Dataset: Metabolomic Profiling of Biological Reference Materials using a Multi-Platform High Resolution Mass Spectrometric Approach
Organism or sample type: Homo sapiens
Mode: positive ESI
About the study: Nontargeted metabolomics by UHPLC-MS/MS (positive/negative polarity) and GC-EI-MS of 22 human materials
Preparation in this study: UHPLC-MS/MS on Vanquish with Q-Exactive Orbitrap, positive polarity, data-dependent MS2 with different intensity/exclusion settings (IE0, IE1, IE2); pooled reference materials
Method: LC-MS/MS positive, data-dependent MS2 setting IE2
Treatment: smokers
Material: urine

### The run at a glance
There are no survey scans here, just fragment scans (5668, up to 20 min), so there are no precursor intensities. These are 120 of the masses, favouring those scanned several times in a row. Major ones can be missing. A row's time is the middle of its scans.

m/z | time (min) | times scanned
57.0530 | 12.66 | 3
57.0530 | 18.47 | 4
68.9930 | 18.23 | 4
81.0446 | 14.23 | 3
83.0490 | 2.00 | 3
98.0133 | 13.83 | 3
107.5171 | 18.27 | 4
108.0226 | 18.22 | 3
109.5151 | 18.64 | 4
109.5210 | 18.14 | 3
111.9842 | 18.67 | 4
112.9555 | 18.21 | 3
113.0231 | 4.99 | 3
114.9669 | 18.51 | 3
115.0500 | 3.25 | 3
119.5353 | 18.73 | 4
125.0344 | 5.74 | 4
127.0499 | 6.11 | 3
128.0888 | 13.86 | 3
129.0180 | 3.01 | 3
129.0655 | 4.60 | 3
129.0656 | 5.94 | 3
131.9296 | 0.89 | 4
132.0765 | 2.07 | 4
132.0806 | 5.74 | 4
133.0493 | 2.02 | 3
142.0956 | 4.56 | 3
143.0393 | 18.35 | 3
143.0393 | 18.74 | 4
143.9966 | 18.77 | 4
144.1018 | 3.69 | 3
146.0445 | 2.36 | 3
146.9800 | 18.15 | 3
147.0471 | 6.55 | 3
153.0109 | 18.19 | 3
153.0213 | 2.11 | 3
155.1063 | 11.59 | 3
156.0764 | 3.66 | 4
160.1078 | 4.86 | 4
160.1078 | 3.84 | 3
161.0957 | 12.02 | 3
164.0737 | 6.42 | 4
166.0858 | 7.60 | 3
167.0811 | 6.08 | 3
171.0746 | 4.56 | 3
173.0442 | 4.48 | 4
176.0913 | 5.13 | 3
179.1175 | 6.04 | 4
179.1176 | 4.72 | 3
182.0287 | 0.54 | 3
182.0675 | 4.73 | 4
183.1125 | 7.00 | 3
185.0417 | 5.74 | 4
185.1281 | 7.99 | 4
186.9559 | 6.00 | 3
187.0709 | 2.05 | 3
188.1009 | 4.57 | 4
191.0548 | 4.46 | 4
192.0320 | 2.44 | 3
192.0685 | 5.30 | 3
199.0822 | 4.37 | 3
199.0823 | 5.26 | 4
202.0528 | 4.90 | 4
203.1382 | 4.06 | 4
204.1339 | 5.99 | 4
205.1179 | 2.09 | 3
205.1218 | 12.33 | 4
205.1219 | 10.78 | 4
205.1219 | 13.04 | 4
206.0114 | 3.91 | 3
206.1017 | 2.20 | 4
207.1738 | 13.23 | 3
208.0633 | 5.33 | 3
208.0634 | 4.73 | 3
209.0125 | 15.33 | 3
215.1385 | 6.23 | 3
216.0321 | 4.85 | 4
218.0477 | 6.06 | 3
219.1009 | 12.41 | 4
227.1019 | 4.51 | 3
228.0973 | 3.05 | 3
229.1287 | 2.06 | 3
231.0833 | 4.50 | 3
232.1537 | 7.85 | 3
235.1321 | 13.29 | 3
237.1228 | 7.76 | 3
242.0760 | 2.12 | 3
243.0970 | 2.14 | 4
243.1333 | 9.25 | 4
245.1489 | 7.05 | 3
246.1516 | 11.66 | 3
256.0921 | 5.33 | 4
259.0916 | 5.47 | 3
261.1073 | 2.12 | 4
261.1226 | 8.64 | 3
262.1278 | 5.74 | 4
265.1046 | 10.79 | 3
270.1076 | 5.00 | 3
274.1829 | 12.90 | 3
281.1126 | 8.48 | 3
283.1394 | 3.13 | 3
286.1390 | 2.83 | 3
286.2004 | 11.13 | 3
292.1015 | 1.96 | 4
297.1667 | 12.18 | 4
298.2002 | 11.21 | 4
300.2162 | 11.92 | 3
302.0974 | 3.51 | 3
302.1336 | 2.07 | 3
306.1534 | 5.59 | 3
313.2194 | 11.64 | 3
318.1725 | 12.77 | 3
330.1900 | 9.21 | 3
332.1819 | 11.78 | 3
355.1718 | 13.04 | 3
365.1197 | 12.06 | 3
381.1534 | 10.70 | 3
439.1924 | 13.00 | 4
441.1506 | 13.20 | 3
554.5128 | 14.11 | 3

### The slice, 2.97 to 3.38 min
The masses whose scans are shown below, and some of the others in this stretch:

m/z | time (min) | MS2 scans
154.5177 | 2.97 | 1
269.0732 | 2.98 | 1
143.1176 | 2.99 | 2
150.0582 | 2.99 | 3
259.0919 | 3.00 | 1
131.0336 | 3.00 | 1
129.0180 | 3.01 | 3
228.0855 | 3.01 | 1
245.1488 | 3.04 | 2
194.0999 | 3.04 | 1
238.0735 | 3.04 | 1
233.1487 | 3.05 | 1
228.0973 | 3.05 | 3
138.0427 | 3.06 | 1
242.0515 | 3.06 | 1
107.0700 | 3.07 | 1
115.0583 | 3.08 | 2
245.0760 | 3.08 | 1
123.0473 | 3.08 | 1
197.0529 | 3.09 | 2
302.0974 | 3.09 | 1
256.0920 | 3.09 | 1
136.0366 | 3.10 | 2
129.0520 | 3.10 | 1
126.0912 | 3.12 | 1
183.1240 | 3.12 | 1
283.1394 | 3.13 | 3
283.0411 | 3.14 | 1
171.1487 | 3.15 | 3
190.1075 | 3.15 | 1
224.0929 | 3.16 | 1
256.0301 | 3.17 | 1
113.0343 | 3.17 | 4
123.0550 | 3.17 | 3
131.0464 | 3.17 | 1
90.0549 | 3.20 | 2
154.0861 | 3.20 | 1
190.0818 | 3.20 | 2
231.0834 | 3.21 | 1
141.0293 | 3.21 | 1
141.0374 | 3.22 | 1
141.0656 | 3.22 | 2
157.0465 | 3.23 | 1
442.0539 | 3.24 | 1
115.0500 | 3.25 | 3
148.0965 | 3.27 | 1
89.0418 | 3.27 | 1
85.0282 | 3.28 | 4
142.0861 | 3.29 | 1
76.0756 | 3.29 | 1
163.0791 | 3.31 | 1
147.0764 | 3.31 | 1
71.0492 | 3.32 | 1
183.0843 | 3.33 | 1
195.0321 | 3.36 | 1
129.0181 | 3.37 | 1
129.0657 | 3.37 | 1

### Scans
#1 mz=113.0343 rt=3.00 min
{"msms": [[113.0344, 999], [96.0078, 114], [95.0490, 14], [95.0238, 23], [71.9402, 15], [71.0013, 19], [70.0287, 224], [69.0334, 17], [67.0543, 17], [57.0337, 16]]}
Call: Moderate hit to Uracil, O=c1cc[nH]c(=O)[nH]1; C4H4N2O2 as [M+H]+. The formula is firmer than the structure.
Annotated peaks: 70.0287 C3H4NO+ (loss of HNCO); 95.0238 C4H3N2O+ (loss of H2O); 96.0078 C4H2NO2+ (loss of NH3); 113.0344 precursor

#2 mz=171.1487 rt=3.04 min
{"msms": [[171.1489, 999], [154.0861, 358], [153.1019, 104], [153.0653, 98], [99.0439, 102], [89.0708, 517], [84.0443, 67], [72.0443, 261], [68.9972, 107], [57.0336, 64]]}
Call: Likely formula C9H18N2O ([M+H]+, ion C9H19N2O+). Estimated probability 0.96.
Annotated peaks: 57.0336 C3H5O+; 72.0443 C3H6NO+ (loss of C6H13N); 84.0443 C4H6NO+ (loss of C5H13N); 89.0708 C3H9N2O+ (loss of C6H10); 171.1489 precursor
Chance of each structure for C9H18N2O [M+H]+: 3-Cyclohexyl-1,1-dimethylurea, CN(C)C(=O)NC1CCCCC1 0.13; other 0.87

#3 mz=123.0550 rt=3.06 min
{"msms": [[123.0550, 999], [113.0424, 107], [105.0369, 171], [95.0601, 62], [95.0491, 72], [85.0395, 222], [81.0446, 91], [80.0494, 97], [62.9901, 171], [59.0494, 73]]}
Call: Likely formula C6H6N2O ([M+H]+, ion C6H7N2O+).

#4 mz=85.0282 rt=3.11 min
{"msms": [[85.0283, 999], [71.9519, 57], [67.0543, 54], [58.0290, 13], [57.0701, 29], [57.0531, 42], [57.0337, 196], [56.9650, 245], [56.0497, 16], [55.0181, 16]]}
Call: Likely formula C4H4O2 ([M+H]+, ion C4H5O2+).

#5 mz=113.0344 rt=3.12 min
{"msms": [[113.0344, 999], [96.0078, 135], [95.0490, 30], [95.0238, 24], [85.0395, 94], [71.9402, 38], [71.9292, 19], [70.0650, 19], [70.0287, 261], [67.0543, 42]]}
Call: Tentative: Uracil (C4H4N2O2, [M+H]+), O=c1cc[nH]c(=O)[nH]1, or a close isomer. Class: Organoheterocyclic compounds > Diazines.
Annotated peaks: 70.0287 C3H4NO+ (loss of HNCO); 95.0238 C4H3N2O+ (loss of H2O); 96.0078 C4H2NO2+ (loss of NH3); 113.0344 precursor

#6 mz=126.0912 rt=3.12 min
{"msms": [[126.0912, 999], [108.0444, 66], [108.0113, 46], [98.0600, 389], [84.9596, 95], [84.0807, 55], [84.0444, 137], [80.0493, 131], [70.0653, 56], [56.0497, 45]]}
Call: Tentative composition C7H12NO+. Estimated probability 0.81.
Annotated peaks: 56.0497 C3H6N+ (loss of C4H6O); 70.0653 C4H8N+ (loss of C3H4O); 80.0493 C5H6N+ (loss of C2H6O); 84.0444 C4H6NO+ (loss of C3H6); 84.0807 C5H10N+ (loss of C2H2O); 98.0600 C5H8NO+ (loss of C2H4); 126.0912 precursor

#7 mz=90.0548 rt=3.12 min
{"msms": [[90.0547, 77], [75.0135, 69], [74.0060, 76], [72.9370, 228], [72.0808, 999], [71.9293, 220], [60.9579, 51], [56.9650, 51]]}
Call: Tentative composition C3H8NO2+. May be an in-source fragment. Much of the strong signal is not assigned to this ion.

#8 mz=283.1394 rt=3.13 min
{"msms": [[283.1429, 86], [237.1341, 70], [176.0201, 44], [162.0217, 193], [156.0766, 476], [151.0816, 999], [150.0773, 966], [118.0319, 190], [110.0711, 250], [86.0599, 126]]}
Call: Tentatively CC(=O)NCCCC(=O)NC(Cc1cnc[nH]1)C(=O)O (C12H18N4O4, [M+H]+). Estimated probability 0.51. Likely class: Carboxylic acids and derivatives. A better scan would help confirm this.
Annotated peaks: 86.0599 C4H8NO+; 110.0711 C5H8N3+; 156.0766 C6H10N3O2+; 237.1341 C11H17N4O2+ (loss of CH2O2); 283.1429 precursor
Chance of each structure for C12H18N4O4 [M+H]+: CC(=O)NCCCC(=O)NC(Cc1cnc[nH]1)C(=O)O 0.51; other 0.49

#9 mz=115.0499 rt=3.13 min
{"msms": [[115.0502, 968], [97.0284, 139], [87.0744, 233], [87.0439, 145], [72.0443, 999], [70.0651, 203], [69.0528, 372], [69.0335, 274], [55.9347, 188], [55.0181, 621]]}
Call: Likely formula C4H6N2O2 ([M+H]+, ion C4H7N2O2+). Estimated probability 0.77.
Annotated peaks: 55.0181 C3H3O+ (loss of CH4N2O); 72.0443 C3H6NO+ (loss of HNCO); 115.0502 precursor

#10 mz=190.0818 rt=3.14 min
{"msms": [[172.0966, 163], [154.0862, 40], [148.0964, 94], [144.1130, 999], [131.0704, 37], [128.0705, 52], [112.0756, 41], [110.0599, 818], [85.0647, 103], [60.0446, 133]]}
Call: Fragments with one fitting formula: 128.0705 C6H10NO2+, 110.0599 C6H8NO+, 85.0647 C5H9O+, 60.0446 C2H6NO+.

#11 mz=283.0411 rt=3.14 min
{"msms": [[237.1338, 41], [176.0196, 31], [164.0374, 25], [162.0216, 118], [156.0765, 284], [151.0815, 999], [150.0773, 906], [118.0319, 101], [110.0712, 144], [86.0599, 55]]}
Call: Unknown.

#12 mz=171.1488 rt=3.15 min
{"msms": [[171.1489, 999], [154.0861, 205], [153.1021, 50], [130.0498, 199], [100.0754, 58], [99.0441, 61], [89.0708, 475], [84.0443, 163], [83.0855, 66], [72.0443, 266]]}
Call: Likely formula C9H18N2O ([M+H]+, ion C9H19N2O+). Estimated probability 0.99.
Annotated peaks: 72.0443 C3H6NO+ (loss of C6H13N); 83.0855 C6H11+ (loss of C3H8N2O); 84.0443 C4H6NO+ (loss of C5H13N); 89.0708 C3H9N2O+ (loss of C6H10); 100.0754 C5H10NO+ (loss of C4H9N); 171.1489 precursor

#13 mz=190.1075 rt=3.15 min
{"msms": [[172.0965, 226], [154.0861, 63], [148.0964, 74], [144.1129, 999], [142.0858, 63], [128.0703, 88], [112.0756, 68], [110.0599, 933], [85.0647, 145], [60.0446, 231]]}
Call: Tentative composition C8H16NO4+. Estimated probability 0.86.
Annotated peaks: 60.0446 C2H6NO+; 85.0647 C5H9O+; 110.0599 C6H8NO+; 112.0756 C6H10NO+ (loss of C2H6O3); 128.0703 C6H10NO2+ (loss of C2H6O2); 142.0858 C7H12NO2+ (loss of CH4O2); 148.0964 C6H14NO3+ (loss of C2H2O); 154.0861 C8H12NO2+ (loss of 2 H2O); 172.0965 C8H14NO3+ (loss of H2O)
Chance of each structure for C8H15NO4 [M+H]+: 1,7.alpha.-Diepialexine, OCC1C(O)C(O)C2C(O)CCN12 0.19; castanospermine, OC1CN2CCC(O)C2C(O)C1O 0.11; 8-(hydroxymethyl)-2-azabicyclo[2.2.2]octane-4,5,6-triol, OCC1CC2NCC1(O)C(O)C2O 0.04; other 0.66

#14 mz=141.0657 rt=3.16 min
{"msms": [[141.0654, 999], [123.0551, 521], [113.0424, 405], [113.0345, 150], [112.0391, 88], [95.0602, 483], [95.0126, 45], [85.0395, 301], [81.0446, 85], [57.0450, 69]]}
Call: Likely formula C6H8N2O2 ([M+H]+, ion C6H9N2O2+). Estimated probability 0.94.
Annotated peaks: 57.0450 C2H5N2+ (loss of C4H4O2); 81.0446 C4H5N2+ (loss of C2H4O2); 85.0395 C3H5N2O+ (loss of C3H4O); 95.0126 C5H3O2+ (loss of CH6N2); 95.0602 C5H7N2+ (loss of CH2O2); 112.0391 C5H6NO2+ (loss of CH3N); 113.0345 C4H5N2O2+ (loss of C2H4); 123.0551 C6H7N2O+ (loss of H2O); 141.0654 precursor

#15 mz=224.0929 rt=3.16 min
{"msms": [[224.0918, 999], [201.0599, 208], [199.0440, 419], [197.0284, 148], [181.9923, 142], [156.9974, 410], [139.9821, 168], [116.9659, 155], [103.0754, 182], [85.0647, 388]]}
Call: Fragments with one fitting formula: 103.0754 C5H11O2+, 85.0647 C5H9O+.

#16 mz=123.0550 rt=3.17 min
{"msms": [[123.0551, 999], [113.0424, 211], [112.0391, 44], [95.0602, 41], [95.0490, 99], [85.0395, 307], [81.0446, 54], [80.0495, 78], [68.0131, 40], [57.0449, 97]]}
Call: Likely formula C6H6N2O ([M+H]+, ion C6H7N2O+). Estimated probability 0.94.
Annotated peaks: 57.0449 C2H5N2+ (loss of C4H2O); 68.0131 C3H2NO+ (loss of C3H5N); 80.0495 C5H6N+ (loss of HNCO); 81.0446 C4H5N2+ (loss of C2H2O); 85.0395 C3H5N2O+ (loss of C3H2); 95.0602 C5H7N2+ (loss of CO); 123.0551 precursor

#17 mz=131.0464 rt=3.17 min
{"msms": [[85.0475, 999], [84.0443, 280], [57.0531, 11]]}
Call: Tentative composition C7H8NaO+. This ion alone may not settle the call. Much of the strong signal is not assigned to this ion.

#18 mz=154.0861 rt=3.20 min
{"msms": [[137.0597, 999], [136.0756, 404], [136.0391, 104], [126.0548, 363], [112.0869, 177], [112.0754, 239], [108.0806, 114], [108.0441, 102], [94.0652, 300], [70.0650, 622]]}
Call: Ion formula C8H12NO2+; adduct and structure open. Estimated probability 1.00.
Annotated peaks: 70.0650 C4H8N+ (loss of C4H4O2); 94.0652 C6H8N+ (loss of C2H4O2); 108.0441 C6H6NO+ (loss of C2H6O); 108.0806 C7H10N+ (loss of CH2O2); 112.0754 C6H10NO+ (loss of C2H2O); 126.0548 C6H8NO2+ (loss of C2H4); 136.0756 C8H10NO+ (loss of H2O); 137.0597 C8H9O2+ (loss of NH3)

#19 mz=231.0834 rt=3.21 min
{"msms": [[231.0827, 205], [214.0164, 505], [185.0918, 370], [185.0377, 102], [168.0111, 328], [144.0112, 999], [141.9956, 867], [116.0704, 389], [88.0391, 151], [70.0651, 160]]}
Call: Fragments with one fitting formula: 88.0391 C3H6NO2+, 70.0651 C4H8N+. Often a marker: 70.0651 (proline immonium); isomers are possible.

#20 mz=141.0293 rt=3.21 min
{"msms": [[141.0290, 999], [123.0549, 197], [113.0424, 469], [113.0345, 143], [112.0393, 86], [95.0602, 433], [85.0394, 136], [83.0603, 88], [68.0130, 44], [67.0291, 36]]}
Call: Precursor loses CO to 113.0345. Fragments with one fitting formula: 113.0345 C4H5N2O2+, 85.0394 C3H5N2O+, 68.0130 C3H2NO+, 67.0291 C3H3N2+.

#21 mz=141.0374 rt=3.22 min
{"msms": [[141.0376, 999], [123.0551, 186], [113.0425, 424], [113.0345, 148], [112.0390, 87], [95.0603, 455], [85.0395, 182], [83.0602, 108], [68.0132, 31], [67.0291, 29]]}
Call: Precursor loses CO to 113.0425. Fragments with one fitting formula: 95.0603 C5H7N2+, 67.0291 C3H3N2+.

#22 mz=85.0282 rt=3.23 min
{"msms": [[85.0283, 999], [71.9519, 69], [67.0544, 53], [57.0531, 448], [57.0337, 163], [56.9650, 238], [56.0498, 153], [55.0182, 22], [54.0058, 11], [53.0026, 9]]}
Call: Ion formula C4H5O2+; adduct and structure open.

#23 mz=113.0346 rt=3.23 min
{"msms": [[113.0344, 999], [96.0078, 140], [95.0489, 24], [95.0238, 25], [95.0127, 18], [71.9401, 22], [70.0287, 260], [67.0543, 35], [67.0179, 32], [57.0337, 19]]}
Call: C4H4N2O2, [M+H]+: Uracil or an isomer (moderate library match). O=c1cc[nH]c(=O)[nH]1.
Annotated peaks: 70.0287 C3H4NO+ (loss of HNCO); 95.0238 C4H3N2O+ (loss of H2O); 96.0078 C4H2NO2+ (loss of NH3); 113.0344 precursor

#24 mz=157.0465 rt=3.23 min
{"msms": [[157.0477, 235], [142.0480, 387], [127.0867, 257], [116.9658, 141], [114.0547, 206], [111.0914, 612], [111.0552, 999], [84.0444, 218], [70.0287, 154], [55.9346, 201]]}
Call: Fragments with one fitting formula: 111.0552 C5H7N2O+, 84.0444 C4H6NO+. Often a marker: 84.0444 (glutamate or glutamine fragment); isomers are possible.

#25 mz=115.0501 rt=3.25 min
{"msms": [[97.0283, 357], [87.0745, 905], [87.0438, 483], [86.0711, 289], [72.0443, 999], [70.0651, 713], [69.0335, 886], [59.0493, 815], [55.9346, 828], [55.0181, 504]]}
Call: Likely formula C4H6N2O2 ([M+H]+, ion C4H7N2O2+).

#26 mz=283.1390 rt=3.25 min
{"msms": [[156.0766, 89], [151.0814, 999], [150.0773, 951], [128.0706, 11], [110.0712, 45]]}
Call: Likely formula C12H18N4O4 ([M+H]+, ion C12H19N4O4+). Estimated probability 0.83. Likely class: Carboxylic acids and derivatives. A better scan would help confirm this.
Annotated peaks: 110.0712 C5H8N3+; 156.0766 C6H10N3O2+
Chance of each structure for C12H18N4O4 [M+H]+: CC(=O)NCCCC(=O)NC(Cc1cnc[nH]1)C(=O)O 0.45; other 0.55

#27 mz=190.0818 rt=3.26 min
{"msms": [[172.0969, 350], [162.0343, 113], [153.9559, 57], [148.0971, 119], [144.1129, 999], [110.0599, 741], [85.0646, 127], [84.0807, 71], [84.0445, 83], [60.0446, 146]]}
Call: Fragments with one fitting formula: 110.0599 C6H8NO+, 85.0646 C5H9O+, 84.0807 C5H10N+, 84.0445 C4H6NO+, 60.0446 C2H6NO+.

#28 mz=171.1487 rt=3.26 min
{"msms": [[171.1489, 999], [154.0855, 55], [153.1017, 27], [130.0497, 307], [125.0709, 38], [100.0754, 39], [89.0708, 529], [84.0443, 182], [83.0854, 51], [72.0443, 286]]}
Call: [M+H]+ of C9H18N2O; a weak lead is 3-Cyclohexyl-1,1-dimethylurea, CN(C)C(=O)NC1CCCCC1 or something close to it. Estimated probability 0.56.
Annotated peaks: 72.0443 C3H6NO+ (loss of C6H13N); 83.0854 C6H11+ (loss of C3H8N2O); 84.0443 C4H6NO+ (loss of C5H13N); 89.0708 C3H9N2O+ (loss of C6H10); 100.0754 C5H10NO+ (loss of C4H9N); 171.1489 precursor
Chance of each structure for C9H18N2O [M+H]+: 3-Cyclohexyl-1,1-dimethylurea, CN(C)C(=O)NC1CCCCC1 0.30; other 0.70

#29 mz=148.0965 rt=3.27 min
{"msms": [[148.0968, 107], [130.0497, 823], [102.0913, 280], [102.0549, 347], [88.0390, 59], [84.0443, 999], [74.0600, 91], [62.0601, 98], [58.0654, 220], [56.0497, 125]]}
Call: Ion formula C6H14NO3+; adduct and structure open. Estimated probability 1.00. Likely class: Carboxylic acids and derivatives.
Annotated peaks: 56.0497 C3H6N+ (loss of C3H8O3); 58.0654 C3H8N+ (loss of C3H6O3); 62.0601 C2H8NO+ (loss of C4H6O2); 74.0600 C3H8NO+ (loss of C3H6O2); 84.0443 C4H6NO+; 88.0390 C3H6NO2+ (loss of C3H8O); 102.0549 C4H8NO2+ (loss of C2H6O); 102.0913 C5H12NO+ (loss of CH2O2); 148.0968 precursor

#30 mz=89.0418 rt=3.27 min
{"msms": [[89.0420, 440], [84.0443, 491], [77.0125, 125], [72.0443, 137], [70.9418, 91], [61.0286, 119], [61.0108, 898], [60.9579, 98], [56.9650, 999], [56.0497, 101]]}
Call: Likely formula C4H8S ([M+H]+, ion C4H9S+). Much of the strong signal is not assigned to this ion.

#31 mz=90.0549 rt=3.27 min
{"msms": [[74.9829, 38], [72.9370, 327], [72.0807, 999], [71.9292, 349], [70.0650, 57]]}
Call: Tentative composition C3H8NO2+. Much of the strong signal is not assigned to this ion.

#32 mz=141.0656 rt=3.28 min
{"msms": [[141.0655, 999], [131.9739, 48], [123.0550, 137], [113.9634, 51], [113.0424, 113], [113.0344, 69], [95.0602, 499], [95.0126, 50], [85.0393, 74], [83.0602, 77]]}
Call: Likely formula C6H8N2O2 ([M+H]+, ion C6H9N2O2+). Estimated probability 0.93.
Annotated peaks: 83.0602 C4H7N2+ (loss of C2H2O2); 85.0393 C3H5N2O+ (loss of C3H4O); 95.0126 C5H3O2+ (loss of CH6N2); 95.0602 C5H7N2+ (loss of CH2O2); 113.0344 C4H5N2O2+ (loss of C2H4); 123.0550 C6H7N2O+ (loss of H2O); 141.0655 precursor

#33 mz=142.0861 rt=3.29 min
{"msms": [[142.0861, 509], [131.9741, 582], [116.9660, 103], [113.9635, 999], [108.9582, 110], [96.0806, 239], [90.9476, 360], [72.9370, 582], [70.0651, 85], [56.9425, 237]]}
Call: Tentative composition C7H12NO2+. Much of the strong signal is not assigned to this ion.

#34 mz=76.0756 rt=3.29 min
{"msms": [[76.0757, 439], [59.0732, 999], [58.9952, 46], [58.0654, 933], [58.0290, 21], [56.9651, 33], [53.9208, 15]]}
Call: Tentatively Trimethylamine N-oxide, C[N+](C)(C)[O-] (C3H9NO, [M+H]+). Estimated probability 0.54. Likely class: Organonitrogen compounds.
Annotated peaks: 58.0654 C3H8N+ (loss of H2O); 76.0757 precursor
Chance of each structure for C3H9NO [M+H]+: Trimethylamine N-oxide, C[N+](C)(C)[O-] 0.54; other 0.46

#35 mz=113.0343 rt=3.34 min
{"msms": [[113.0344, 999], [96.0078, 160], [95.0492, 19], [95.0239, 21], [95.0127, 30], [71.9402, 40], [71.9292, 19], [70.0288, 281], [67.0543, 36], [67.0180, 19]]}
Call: Formula C4H4N2O2, ion [M+H]+. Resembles Uracil (O=c1cc[nH]c(=O)[nH]1) but not peak for peak; possibly an isomer. Belongs to Diazines.
Annotated peaks: 70.0288 C3H4NO+ (loss of HNCO); 95.0239 C4H3N2O+ (loss of H2O); 96.0078 C4H2NO2+ (loss of NH3); 113.0344 precursor

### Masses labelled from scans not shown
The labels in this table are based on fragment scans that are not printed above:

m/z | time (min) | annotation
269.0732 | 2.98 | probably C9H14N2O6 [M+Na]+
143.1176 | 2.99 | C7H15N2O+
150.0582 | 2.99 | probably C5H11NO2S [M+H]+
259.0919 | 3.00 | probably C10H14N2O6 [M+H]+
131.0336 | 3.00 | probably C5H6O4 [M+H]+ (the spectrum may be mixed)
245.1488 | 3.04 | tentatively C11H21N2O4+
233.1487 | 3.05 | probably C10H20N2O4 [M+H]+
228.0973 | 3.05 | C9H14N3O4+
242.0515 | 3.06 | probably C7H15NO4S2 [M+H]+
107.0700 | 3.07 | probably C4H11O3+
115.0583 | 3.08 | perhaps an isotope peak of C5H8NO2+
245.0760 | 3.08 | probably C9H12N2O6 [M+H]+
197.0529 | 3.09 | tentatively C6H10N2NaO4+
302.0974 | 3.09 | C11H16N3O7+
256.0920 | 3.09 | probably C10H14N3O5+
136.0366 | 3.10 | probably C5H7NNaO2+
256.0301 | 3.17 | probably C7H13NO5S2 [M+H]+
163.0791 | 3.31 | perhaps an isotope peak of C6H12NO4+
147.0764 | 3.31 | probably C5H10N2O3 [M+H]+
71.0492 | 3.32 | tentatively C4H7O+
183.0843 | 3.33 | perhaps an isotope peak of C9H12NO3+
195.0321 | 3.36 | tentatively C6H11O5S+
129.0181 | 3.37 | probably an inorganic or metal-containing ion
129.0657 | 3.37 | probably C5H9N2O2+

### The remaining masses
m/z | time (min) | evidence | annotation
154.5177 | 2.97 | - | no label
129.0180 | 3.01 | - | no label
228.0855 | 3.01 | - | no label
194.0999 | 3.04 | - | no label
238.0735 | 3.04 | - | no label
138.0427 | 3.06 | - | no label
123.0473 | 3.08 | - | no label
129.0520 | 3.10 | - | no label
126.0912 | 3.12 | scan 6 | tentatively C7H12NO+
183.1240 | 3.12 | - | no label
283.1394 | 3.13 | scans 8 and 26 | tentatively CC(=O)NCCCC(=O)NC(Cc1cnc[nH]1)C(=O)O, C12H18N4O4 [M+H]+
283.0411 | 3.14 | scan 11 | no label
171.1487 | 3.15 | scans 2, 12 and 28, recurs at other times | tentatively 3-Cyclohexyl-1,1-dimethylurea or an isomer, C9H18N2O [M+H]+ (perhaps background, or a peak's tail)
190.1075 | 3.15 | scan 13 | tentatively C8H16NO4+
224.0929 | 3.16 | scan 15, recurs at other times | no label (perhaps background, or a peak's tail)
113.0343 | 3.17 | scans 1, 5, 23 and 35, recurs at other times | tentatively Uracil or an isomer, C4H4N2O2 [M+H]+ (perhaps background, or a peak's tail)
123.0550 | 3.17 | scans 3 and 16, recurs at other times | probably C6H6N2O [M+H]+ (perhaps background, or a peak's tail)
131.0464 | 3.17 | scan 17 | tentatively C7H8NaO+ (the spectrum may be mixed)
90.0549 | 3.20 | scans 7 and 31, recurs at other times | tentatively C3H8NO2+ (the spectrum may be mixed) (perhaps background, or a peak's tail)
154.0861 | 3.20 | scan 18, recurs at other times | C8H12NO2+ (perhaps background, or a peak's tail)
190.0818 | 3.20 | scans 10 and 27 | no label
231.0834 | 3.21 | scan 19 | no label
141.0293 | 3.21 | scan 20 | no label
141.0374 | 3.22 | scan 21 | no label
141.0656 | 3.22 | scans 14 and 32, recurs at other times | probably C6H8N2O2 [M+H]+ (perhaps background, or a peak's tail)
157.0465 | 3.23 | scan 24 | no label
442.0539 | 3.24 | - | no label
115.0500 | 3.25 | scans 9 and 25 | probably C4H6N2O2 [M+H]+
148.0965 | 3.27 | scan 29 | C6H14NO3+
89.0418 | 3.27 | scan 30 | probably C4H8S [M+H]+ (the spectrum may be mixed)
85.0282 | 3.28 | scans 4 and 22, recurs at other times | probably C4H4O2 [M+H]+ (perhaps background, or a peak's tail)
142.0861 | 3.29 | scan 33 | tentatively C7H12NO2+ (the spectrum may be mixed)
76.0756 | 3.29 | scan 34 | tentatively Trimethylamine N-oxide, C3H9NO [M+H]+